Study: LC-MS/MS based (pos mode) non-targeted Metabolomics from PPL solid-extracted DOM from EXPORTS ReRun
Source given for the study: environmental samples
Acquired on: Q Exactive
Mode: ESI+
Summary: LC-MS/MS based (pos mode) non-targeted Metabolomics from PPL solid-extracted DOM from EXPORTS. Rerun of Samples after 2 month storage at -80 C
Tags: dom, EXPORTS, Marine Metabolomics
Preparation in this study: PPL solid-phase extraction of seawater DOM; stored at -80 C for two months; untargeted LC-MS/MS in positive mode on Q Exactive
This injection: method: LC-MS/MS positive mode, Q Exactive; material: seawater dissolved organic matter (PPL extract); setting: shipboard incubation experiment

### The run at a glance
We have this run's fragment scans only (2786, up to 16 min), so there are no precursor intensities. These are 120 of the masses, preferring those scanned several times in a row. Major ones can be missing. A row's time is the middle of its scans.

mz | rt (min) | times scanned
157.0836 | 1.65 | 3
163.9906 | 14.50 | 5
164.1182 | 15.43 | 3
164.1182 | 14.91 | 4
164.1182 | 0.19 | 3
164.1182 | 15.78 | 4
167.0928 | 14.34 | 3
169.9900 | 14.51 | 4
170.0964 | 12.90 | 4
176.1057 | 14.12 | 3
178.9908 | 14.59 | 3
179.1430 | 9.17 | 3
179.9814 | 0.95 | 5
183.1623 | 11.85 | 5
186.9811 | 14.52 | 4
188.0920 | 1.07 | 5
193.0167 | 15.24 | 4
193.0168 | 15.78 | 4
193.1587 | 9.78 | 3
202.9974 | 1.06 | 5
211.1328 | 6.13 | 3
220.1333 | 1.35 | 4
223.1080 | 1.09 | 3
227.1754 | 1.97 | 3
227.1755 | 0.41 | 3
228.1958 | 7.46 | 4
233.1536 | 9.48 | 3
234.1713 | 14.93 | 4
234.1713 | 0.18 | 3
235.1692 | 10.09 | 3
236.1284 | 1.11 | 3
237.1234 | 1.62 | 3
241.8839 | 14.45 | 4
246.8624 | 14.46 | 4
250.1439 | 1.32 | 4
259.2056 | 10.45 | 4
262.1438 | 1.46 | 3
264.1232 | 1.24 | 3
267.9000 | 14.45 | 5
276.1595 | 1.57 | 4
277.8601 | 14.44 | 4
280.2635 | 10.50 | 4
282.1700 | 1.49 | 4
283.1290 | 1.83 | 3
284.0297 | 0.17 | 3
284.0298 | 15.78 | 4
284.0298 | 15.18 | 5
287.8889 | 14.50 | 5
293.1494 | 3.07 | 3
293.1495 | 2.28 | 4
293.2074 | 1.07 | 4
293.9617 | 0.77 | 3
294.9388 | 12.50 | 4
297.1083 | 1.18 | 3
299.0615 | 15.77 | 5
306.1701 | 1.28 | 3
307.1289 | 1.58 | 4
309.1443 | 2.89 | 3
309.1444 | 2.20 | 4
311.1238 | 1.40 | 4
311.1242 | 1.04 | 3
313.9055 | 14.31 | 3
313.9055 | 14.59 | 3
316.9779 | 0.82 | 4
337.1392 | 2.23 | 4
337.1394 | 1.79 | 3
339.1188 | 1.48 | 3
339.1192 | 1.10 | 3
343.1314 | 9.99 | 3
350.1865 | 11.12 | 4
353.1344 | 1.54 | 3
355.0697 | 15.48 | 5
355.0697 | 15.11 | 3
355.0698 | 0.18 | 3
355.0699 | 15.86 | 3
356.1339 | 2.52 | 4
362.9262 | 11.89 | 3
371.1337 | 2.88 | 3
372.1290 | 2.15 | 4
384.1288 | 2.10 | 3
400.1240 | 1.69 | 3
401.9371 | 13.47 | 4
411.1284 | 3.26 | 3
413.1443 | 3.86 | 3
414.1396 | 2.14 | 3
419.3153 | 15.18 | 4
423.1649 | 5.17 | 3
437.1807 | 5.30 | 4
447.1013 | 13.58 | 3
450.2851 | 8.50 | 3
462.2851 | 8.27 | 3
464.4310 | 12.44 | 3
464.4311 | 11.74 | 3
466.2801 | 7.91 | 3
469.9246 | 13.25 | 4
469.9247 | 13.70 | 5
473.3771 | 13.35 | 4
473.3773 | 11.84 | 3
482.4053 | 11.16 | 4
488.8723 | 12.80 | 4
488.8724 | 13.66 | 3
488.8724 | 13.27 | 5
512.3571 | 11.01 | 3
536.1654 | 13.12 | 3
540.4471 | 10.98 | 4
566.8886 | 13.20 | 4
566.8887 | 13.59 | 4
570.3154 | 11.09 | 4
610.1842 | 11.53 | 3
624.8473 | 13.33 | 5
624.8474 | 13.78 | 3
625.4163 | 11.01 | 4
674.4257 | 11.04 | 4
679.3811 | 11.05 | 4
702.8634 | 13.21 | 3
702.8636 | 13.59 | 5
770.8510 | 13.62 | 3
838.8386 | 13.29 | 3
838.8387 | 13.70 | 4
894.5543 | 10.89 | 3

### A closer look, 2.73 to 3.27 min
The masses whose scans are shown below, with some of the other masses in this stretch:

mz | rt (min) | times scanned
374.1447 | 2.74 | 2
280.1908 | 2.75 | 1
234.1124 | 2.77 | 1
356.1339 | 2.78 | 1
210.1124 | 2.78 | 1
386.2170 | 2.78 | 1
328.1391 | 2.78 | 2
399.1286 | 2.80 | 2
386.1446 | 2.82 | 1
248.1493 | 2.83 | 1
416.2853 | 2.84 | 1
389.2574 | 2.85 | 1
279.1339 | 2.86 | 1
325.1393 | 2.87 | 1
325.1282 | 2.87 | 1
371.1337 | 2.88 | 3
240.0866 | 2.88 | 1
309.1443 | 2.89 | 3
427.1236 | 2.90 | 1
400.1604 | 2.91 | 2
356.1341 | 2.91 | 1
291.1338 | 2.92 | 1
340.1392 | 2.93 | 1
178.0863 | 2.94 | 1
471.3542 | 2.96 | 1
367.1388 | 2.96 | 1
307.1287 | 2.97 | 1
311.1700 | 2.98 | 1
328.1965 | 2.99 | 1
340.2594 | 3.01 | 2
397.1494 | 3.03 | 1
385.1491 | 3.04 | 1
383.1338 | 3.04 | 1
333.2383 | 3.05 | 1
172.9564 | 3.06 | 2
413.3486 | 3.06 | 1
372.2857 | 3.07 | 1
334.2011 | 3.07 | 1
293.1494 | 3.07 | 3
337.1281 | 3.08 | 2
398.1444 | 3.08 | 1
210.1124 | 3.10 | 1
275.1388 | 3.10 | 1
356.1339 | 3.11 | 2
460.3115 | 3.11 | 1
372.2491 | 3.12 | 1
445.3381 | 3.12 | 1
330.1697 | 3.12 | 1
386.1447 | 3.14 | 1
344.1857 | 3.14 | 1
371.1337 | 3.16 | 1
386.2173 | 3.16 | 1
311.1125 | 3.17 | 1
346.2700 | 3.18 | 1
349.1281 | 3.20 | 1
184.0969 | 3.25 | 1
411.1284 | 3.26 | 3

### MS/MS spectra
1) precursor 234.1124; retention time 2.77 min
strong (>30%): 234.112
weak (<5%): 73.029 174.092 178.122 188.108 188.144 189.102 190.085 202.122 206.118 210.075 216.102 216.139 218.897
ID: Composition C13H16NO3+; not identified further.
Annotated peaks:
- 73.029 C3H5O2+
- 174.092 C11H12NO+ (C2H4O2 lost)
- 178.122 C11H16NO+ (C2O2 lost)
- 188.108 C12H14NO+ (CH2O2 lost)
- 206.118 C12H16NO2+ (CO lost)
- 216.102 C13H14NO2+ (H2O lost)
- 234.112 precursor

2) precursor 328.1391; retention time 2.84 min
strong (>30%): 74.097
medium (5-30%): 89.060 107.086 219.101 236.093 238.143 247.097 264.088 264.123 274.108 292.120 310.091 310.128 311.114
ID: Ion C15H22NO7+, likely [M+H]+ of C15H21NO7; structure open.
Annotated peaks:
- 74.097 C4H12N+
- 89.060 C4H9O2+
- 107.086 C8H11+
- 236.093 C12H14NO4+ (C3H8O3 lost)
- 247.097 C14H15O4+
- 264.088 C13H14NO5+
- 264.123 C14H18NO4+ (CH2O2 + H2O lost)
- 274.108 C15H16NO4+ (3 H2O lost)
- 310.128 C15H20NO6+ (H2O lost)
- 311.114 C15H19O7+ (NH3 lost)

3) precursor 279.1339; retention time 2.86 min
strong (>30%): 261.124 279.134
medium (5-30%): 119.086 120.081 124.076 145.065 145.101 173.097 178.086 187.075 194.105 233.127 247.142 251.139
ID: Ion formula probably C14H19N2O4+.
Annotated peaks:
- 119.086 C9H11+
- 120.081 C8H10N+
- 124.076 C7H10NO+
- 145.065 C10H9O+
- 145.101 C11H13+
- 173.097 C12H13O+
- 178.086 C10H12NO2+
- 187.075 C12H11O2+ (C2H8N2O2 lost)
- 251.139 C13H19N2O3+ (CO lost)
- 261.124 C14H17N2O3+ (H2O lost)
- 279.134 precursor

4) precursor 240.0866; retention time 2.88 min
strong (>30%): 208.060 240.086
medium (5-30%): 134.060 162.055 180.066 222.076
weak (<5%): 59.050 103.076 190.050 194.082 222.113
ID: Ion C11H14NO5+, likely [M+H]+ of C11H13NO5; structure open.
Annotated peaks:
- 134.060 C8H8NO+
- 162.055 C9H8NO2+ (C2H6O3 lost)
- 180.066 C9H10NO3+ (C2H4O2 lost)
- 208.060 C10H10NO4+ (CH4O lost)
- 222.076 C11H12NO4+ (H2O lost)
- 240.086 precursor

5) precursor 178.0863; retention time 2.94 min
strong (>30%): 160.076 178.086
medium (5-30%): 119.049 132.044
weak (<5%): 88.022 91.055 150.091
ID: Composition C10H12NO2+; not identified further.
Annotated peaks:
- 119.049 C8H7O+ (C2H5NO lost)
- 132.044 C8H6NO+ (C2H6O lost)
- 160.076 C10H10NO+ (H2O lost)
- 178.086 precursor
Ranked candidates for C10H11NO2 [M+H]+:
- 2-oxo-N-(p-tolyl)propanamide, CC(=O)C(=O)Nc1ccc(C)cc1 (0.06)
- 5-Hydroxytryptophol, OCCc1c[nH]c2ccc(O)cc12 (0.05)
- not listed (0.89)

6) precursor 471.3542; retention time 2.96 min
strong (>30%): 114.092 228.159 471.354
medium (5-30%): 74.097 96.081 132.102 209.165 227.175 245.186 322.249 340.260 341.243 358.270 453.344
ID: Likely NCCCCCC(=O)NCCCCCC(=O)NCCCCCC(=O)NCCCCCC(=O)O (C24H46N4O5, [M+H]+). Likely class: Fatty Acyls.
Annotated peaks:
- 74.097 C4H12N+ from *CCCCN
- 96.081 C6H10N+
- 114.092 C6H12NO+ from *C(=O)CCCCCN
- 132.102 C6H14NO2+ from *NCCCCCC(=O)O
- 209.165 C12H21N2O+
- 227.175 C12H23N2O2+ from *C(=O)CCCCCNC(=O)CCCCCN
- 228.159 C12H22NO3+ from *CCCCCC(=O)NCCCCCC(=O)O
- 245.186 C12H25N2O3+ from *NCCCCCC(=O)NCCCCCC(=O)O
- 322.249 C18H32N3O2+
- 340.260 C18H34N3O3+ from *C(=O)CCCCCNC(=O)CCCCCNC(=O)CCCCCN
- 358.270 C18H36N3O4+ from *NCCCCCC(=O)NCCCCCC(=O)NCCCCCC(=O)O
- 453.344 C24H45N4O4+ (H2O lost)
- 471.354 precursor
Ranked candidates for C24H46N4O5 [M+H]+:
- NCCCCCC(=O)NCCCCCC(=O)NCCCCCC(=O)NCCCCCC(=O)O (0.76)
- not listed (0.24)

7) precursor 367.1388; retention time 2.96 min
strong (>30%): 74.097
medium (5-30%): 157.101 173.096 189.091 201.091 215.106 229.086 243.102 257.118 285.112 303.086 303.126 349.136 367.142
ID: Ion C18H23O8+, likely [M+H]+ of C18H22O8; structure open.
Annotated peaks:
- 157.101 C12H13+
- 173.096 C12H13O+
- 189.091 C12H13O2+
- 201.091 C13H13O2+
- 215.106 C14H15O2+
- 229.086 C14H13O3+
- 243.102 C15H15O3+
- 257.118 C16H17O3+
- 285.112 C17H17O4+
- 367.142 precursor

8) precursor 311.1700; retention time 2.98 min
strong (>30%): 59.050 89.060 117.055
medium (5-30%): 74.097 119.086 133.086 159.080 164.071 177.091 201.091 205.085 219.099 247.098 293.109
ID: Ion C13H27O8+, likely [M+H]+ of C13H26O8; structure open.
Annotated peaks:
- 59.050 C3H7O+
- 89.060 C4H9O2+
- 117.055 C5H9O3+
- 119.086 C9H11+
- 133.086 C6H13O3+
- 177.091 C11H13O2+
Ranked candidates for C13H26O8 [M+H]+:
- COC(=O)COCCOCCOCCOCCOCCO (0.15)
- not listed (0.85)

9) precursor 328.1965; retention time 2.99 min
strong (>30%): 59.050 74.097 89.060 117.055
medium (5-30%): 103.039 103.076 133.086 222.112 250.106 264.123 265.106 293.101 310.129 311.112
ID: Appears at about the same time as scan 8, and the two masses fit one molecule, C13H26O8, as [M+H]+ there and [M+NH4]+ here. The ion is then C13H30NO8+.
Annotated peaks:
- 59.050 C3H7O+
- 89.060 C4H9O2+
- 103.039 C4H7O3+
- 103.076 C5H11O2+
- 117.055 C5H9O3+
- 133.086 C6H13O3+

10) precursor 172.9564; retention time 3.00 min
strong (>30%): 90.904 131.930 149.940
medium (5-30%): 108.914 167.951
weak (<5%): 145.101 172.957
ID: Likely inorganic or metal-containing ion.

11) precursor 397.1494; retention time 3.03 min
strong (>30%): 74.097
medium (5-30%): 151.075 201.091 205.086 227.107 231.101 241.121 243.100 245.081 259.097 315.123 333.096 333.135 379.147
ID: Ion C19H25O9+, likely [M+H]+ of C19H24O9; structure open.

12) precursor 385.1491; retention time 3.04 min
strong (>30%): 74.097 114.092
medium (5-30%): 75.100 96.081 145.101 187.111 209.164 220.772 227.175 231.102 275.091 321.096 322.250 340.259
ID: Composition C18H25O9+; not identified further. A better scan would help confirm this. Much of the strong signal is not assigned to this ion.

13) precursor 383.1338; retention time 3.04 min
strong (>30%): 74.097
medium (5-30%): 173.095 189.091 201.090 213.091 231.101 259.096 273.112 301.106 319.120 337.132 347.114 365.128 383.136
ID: Ion C18H23O9+, likely [M+H]+ of C18H22O9; structure open.

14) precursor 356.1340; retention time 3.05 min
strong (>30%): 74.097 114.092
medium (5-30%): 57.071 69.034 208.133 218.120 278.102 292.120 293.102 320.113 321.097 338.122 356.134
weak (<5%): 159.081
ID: Ion formula probably C16H22NO8+.
Annotated peaks:
- 57.071 C4H9+
- 69.034 C4H5O+
- 74.097 C4H12N+
- 114.092 C6H12NO+
- 159.081 C11H11O+
- 292.120 C15H18NO5+ (CH2O2 + H2O lost)
- 320.113 C16H18NO6+ (2 H2O lost)
- 356.134 precursor

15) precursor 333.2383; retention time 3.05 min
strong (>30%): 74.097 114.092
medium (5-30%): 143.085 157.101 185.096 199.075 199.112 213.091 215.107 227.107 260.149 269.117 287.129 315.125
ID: Ion C16H33N2O5+, likely [M+NH4]+ of C16H29NO5; structure open. A better scan would help confirm this.
Annotated peaks:
- 74.097 C4H12N+
- 114.092 C6H12NO+
- 143.085 C11H11+
- 157.101 C12H13+
- 260.149 C12H22NO5+ (C4H11N lost)

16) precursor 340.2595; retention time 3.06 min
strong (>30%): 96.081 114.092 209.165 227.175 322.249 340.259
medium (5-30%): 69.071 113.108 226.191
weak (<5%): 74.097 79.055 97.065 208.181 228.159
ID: Composition C18H34N3O3+; not identified further. Likely class: Lactams.
Annotated peaks:
- 69.071 C5H9+
- 74.097 C4H12N+
- 96.081 C6H10N+
- 113.108 C6H13N2+
- 114.092 C6H12NO+
- 209.165 C12H21N2O+
- 226.191 C12H24N3O+
- 227.175 C12H23N2O2+
- 340.259 precursor

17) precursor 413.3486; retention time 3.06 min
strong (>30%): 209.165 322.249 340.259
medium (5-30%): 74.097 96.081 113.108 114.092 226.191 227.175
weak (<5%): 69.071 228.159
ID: Low-mass fragments fit 114.092 C6H12NO+, 113.108 C6H13N2+, 96.081 C6H10N+, 74.097 C4H12N+.

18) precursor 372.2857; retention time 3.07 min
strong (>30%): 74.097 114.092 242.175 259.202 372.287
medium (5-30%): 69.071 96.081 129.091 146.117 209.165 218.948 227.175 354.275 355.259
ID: Ion C19H38N3O4+, likely [M+H]+ of C19H37N3O4; structure open. Likely class: Fatty Acyls.
Annotated peaks:
- 69.071 C5H9+
- 74.097 C4H12N+
- 96.081 C6H10N+
- 114.092 C6H12NO+
- 129.091 C7H13O2+
- 146.117 C7H16NO2+
- 209.165 C12H21N2O+
- 227.175 C12H23N2O2+
- 259.202 C13H27N2O3+
- 354.275 C19H36N3O3+ (H2O lost)
- 372.287 precursor
Ranked candidates for C19H37N3O4 [M+H]+:
- COC(=O)CCCCCNC(=O)CCCCCNC(=O)CCCCCN (in silico) (0.17)
- not listed (0.83)

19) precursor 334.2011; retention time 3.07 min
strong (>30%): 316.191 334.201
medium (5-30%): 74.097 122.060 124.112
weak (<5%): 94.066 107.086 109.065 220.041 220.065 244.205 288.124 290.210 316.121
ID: Ion C19H28NO4+, likely [M+H]+ of C19H27NO4; structure open.
Annotated peaks:
- 74.097 C4H12N+
- 94.066 C6H8N+
- 109.065 C7H9O+
- 122.060 C7H8NO+
- 124.112 C8H14N+
- 316.191 C19H26NO3+ (H2O lost)
- 334.201 precursor

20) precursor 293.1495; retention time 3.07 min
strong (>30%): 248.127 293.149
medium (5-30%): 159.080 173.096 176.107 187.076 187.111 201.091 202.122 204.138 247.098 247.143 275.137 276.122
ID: Composition C15H21N2O4+; not identified further.
Annotated peaks:
- 159.080 C11H11O+
- 173.096 C12H13O+
- 176.107 C11H14NO+
- 187.076 C12H11O2+
- 187.111 C13H15O+
- 201.091 C13H13O2+ (C2H8N2O2 lost)
- 204.138 C13H18NO+ (C2H3NO3 lost)
- 247.098 C14H15O4+ (CH6N2 lost)
- 293.149 precursor
Ranked candidates for C15H20N2O4 [M+H]+:
- Bripiodionen, CC(C)C1OC(=C2C(=O)C(CC(N)=O)N=C2O)C=CC1C (0.16)
- Epiderstatin, CC1CC(C)C(O)=NC1=CC(=O)CC1CC(=O)N=C(O)C1 (0.13)
- CC1CC(C)C(O)=C(C(=N)CC2CC(=O)NC(=O)C2)C1=O (0.04)
- not listed (0.67)

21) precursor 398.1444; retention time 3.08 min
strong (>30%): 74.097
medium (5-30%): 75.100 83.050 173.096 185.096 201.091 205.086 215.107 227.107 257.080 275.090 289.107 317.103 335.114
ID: Ion formula probably C18H24NO9+.
Annotated peaks:
- 83.050 C5H7O+
- 173.096 C12H13O+
- 185.096 C13H13O+
- 201.091 C13H13O2+
- 205.086 C12H13O3+
- 215.107 C14H15O2+
- 227.107 C15H15O2+
- 317.103 C17H17O6+
- 335.114 C17H19O7+ (CH5NO2 lost)

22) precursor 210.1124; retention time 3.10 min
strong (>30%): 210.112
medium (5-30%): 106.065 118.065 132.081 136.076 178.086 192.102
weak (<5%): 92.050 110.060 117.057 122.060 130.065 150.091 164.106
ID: Ion C11H16NO3+, likely [M+H]+ of C11H15NO3; structure open.
Annotated peaks:
- 92.050 C6H6N+
- 106.065 C7H8N+
- 110.060 C6H8NO+
- 117.057 C8H7N+•
- 118.065 C8H8N+ (C3H8O3 lost)
- 122.060 C7H8NO+ (C4H8O2 lost)
- 130.065 C9H8N+
- 132.081 C9H10N+ (C2H6O3 lost)
- 136.076 C8H10NO+ (C3H6O2 lost)
- 150.091 C9H12NO+ (C2H4O2 lost)
- 178.086 C10H12NO2+ (CH4O lost)
- 192.102 C11H14NO2+ (H2O lost)
- 210.112 precursor
Ranked candidates for C11H15NO3 [M+H]+:
- methyl 5-(1-oxidopyridin-1-ium-3-yl)pentanoate, COC(=O)CCCCc1ccc[n+]([O-])c1 (0.30)
- not listed (0.70)

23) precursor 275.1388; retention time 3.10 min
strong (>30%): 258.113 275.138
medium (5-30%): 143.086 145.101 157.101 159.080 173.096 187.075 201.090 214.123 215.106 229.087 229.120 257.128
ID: Composition C15H19N2O3+; not identified further.
Annotated peaks:
- 143.086 C11H11+
- 145.101 C11H13+
- 157.101 C12H13+
- 173.096 C12H13O+
- 187.075 C12H11O2+ (C3H8N2O lost)
- 214.123 C14H16NO+ (CH3NO2 lost)
- 229.087 C14H13O3+ (CH6N2 lost)
- 258.113 C15H16NO3+ (NH3 lost)
- 275.138 precursor

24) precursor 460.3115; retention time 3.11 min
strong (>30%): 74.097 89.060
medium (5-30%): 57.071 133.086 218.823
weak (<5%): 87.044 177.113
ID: Ion formula probably C20H46NO10+.
Annotated peaks:
- 57.071 C4H9+
- 89.060 C4H9O2+
- 133.086 C6H13O3+

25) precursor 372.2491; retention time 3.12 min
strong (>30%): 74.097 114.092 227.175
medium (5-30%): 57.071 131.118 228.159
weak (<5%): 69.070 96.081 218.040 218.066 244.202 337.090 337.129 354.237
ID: Ion C18H34N3O5+, likely [M+H]+ of C18H33N3O5; structure open.
Annotated peaks:
- 57.071 C4H9+
- 74.097 C4H12N+
- 114.092 C6H12NO+
- 131.118 C6H15N2O+
- 227.175 C12H23N2O2+
- 228.159 C12H22NO3+

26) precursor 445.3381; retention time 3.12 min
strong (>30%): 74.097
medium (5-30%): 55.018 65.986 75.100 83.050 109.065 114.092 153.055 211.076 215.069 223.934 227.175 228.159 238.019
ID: Formula candidates: C22H45N4O5+, score 0.12. Low-mass fragments fit 153.055 C8H9O3+, 114.092 C6H12NO+, 109.065 C7H9O+, 83.050 C5H7O+, 74.097 C4H12N+, 55.018 C3H3O+.

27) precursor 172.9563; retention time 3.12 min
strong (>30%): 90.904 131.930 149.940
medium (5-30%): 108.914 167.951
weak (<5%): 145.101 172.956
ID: Likely inorganic or metal-containing ion.

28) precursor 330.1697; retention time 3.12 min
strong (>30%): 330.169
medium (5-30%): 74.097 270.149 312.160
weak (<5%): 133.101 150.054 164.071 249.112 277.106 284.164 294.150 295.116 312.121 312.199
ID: Composition C19H24NO4+; not identified further.
Annotated peaks:
- 74.097 C4H12N+
- 133.101 C10H13+
- 164.071 C9H10NO2+
- 249.112 C14H17O4+ (C5H7N lost)
- 270.149 C17H20NO2+ (C2H4O2 lost)
- 294.150 C19H20NO2+ (2 H2O lost)
- 312.160 C19H22NO3+ (H2O lost)
- 330.169 precursor

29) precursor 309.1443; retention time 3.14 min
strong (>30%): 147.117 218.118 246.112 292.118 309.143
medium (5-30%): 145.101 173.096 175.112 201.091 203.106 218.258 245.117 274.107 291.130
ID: Composition C15H21N2O5+; not identified further.
Annotated peaks:
- 145.101 C11H13+
- 147.117 C11H15+
- 173.096 C12H13O+
- 175.112 C12H15O+
- 201.091 C13H13O2+
- 203.106 C13H15O2+
- 218.118 C13H16NO2+ (C2H5NO3 lost)
- 246.112 C14H16NO3+ (CH5NO2 lost)
- 274.107 C15H16NO4+ (H2O + NH3 lost)
- 292.118 C15H18NO5+ (NH3 lost)
- 309.143 precursor

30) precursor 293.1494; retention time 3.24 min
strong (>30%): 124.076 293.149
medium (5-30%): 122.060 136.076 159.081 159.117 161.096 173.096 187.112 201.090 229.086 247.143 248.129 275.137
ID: Ion formula probably C15H21N2O4+. A better scan would help confirm this.
Annotated peaks:
- 122.060 C7H8NO+
- 124.076 C7H10NO+
- 136.076 C8H10NO+
- 159.081 C11H11O+
- 159.117 C12H15+
- 161.096 C11H13O+
- 173.096 C12H13O+
- 187.112 C13H15O+
- 229.086 C14H13O3+
- 248.129 C14H18NO3+ (CH3NO lost)
- 293.149 precursor

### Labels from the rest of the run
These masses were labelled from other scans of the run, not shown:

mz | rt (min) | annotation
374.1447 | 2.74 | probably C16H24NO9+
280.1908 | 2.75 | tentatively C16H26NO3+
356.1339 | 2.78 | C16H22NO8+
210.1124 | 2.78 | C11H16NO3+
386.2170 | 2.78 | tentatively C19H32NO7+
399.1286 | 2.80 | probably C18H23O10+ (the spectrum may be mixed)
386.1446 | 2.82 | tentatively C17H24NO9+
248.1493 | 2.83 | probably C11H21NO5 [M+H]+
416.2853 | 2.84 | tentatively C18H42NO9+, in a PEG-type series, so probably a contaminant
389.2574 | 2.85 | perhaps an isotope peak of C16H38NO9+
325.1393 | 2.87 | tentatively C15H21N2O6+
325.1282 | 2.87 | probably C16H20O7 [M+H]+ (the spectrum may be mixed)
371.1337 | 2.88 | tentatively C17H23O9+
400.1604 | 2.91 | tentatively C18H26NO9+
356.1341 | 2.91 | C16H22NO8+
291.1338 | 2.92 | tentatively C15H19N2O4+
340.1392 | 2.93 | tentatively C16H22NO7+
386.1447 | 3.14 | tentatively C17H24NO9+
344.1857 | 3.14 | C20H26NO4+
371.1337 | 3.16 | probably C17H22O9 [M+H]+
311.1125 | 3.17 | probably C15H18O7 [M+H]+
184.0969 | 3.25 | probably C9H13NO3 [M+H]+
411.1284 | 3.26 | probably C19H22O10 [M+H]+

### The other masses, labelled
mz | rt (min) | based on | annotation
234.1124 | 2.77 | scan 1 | C13H16NO3+
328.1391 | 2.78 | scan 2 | probably C15H21NO7 [M+H]+
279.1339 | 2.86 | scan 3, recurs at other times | tentatively C14H19N2O4+ (perhaps background, or a peak's tail)
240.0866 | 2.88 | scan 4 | probably C11H13NO5 [M+H]+
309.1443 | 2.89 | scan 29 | C15H21N2O5+
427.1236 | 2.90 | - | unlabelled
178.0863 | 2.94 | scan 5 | C10H12NO2+
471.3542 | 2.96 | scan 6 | likely NCCCCCC(=O)NCCCCCC(=O)NCCCCCC(=O)NCCCCCC(=O)O, C24H46N4O5 [M+H]+, usually a lab contaminant
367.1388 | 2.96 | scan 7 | probably C18H22O8 [M+H]+
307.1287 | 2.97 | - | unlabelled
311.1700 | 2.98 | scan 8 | probably C13H26O8 [M+H]+
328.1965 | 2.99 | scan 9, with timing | probably [M+NH4]+ of the molecule that gives 311.1700 (C13H26O8)
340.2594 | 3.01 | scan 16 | C18H34N3O3+
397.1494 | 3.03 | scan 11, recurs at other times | probably C19H24O9 [M+H]+ (perhaps background, or a peak's tail)
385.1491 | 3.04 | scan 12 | probably C18H25O9+ (the spectrum may be mixed)
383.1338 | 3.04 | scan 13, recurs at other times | probably C18H22O9 [M+H]+ (perhaps background, or a peak's tail)
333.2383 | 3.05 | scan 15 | probably C16H29NO5 [M+NH4]+
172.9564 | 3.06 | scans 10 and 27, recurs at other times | probably an inorganic or metal-containing ion (perhaps background, or a peak's tail)
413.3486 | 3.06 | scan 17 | unlabelled
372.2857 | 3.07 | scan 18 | probably C19H37N3O4 [M+H]+
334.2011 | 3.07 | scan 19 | probably C19H27NO4 [M+H]+
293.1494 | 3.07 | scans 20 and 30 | C15H21N2O4+
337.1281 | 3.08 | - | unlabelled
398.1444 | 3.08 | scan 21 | tentatively C18H24NO9+
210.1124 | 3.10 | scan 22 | probably C11H15NO3 [M+H]+
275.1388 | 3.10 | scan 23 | C15H19N2O3+
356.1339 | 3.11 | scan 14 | tentatively C16H22NO8+
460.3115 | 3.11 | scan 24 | tentatively C20H46NO10+, in a PEG-type series, so probably a contaminant
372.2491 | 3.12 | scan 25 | probably C18H33N3O5 [M+H]+
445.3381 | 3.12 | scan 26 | unlabelled
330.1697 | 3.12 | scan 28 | C19H24NO4+
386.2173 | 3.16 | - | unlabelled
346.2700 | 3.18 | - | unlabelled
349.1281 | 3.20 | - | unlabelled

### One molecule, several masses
- At 2.98 min, 2 masses probably come from one molecule, C13H26O8: 311.1700 [M+H]+ and 328.1965 [M+NH4]+.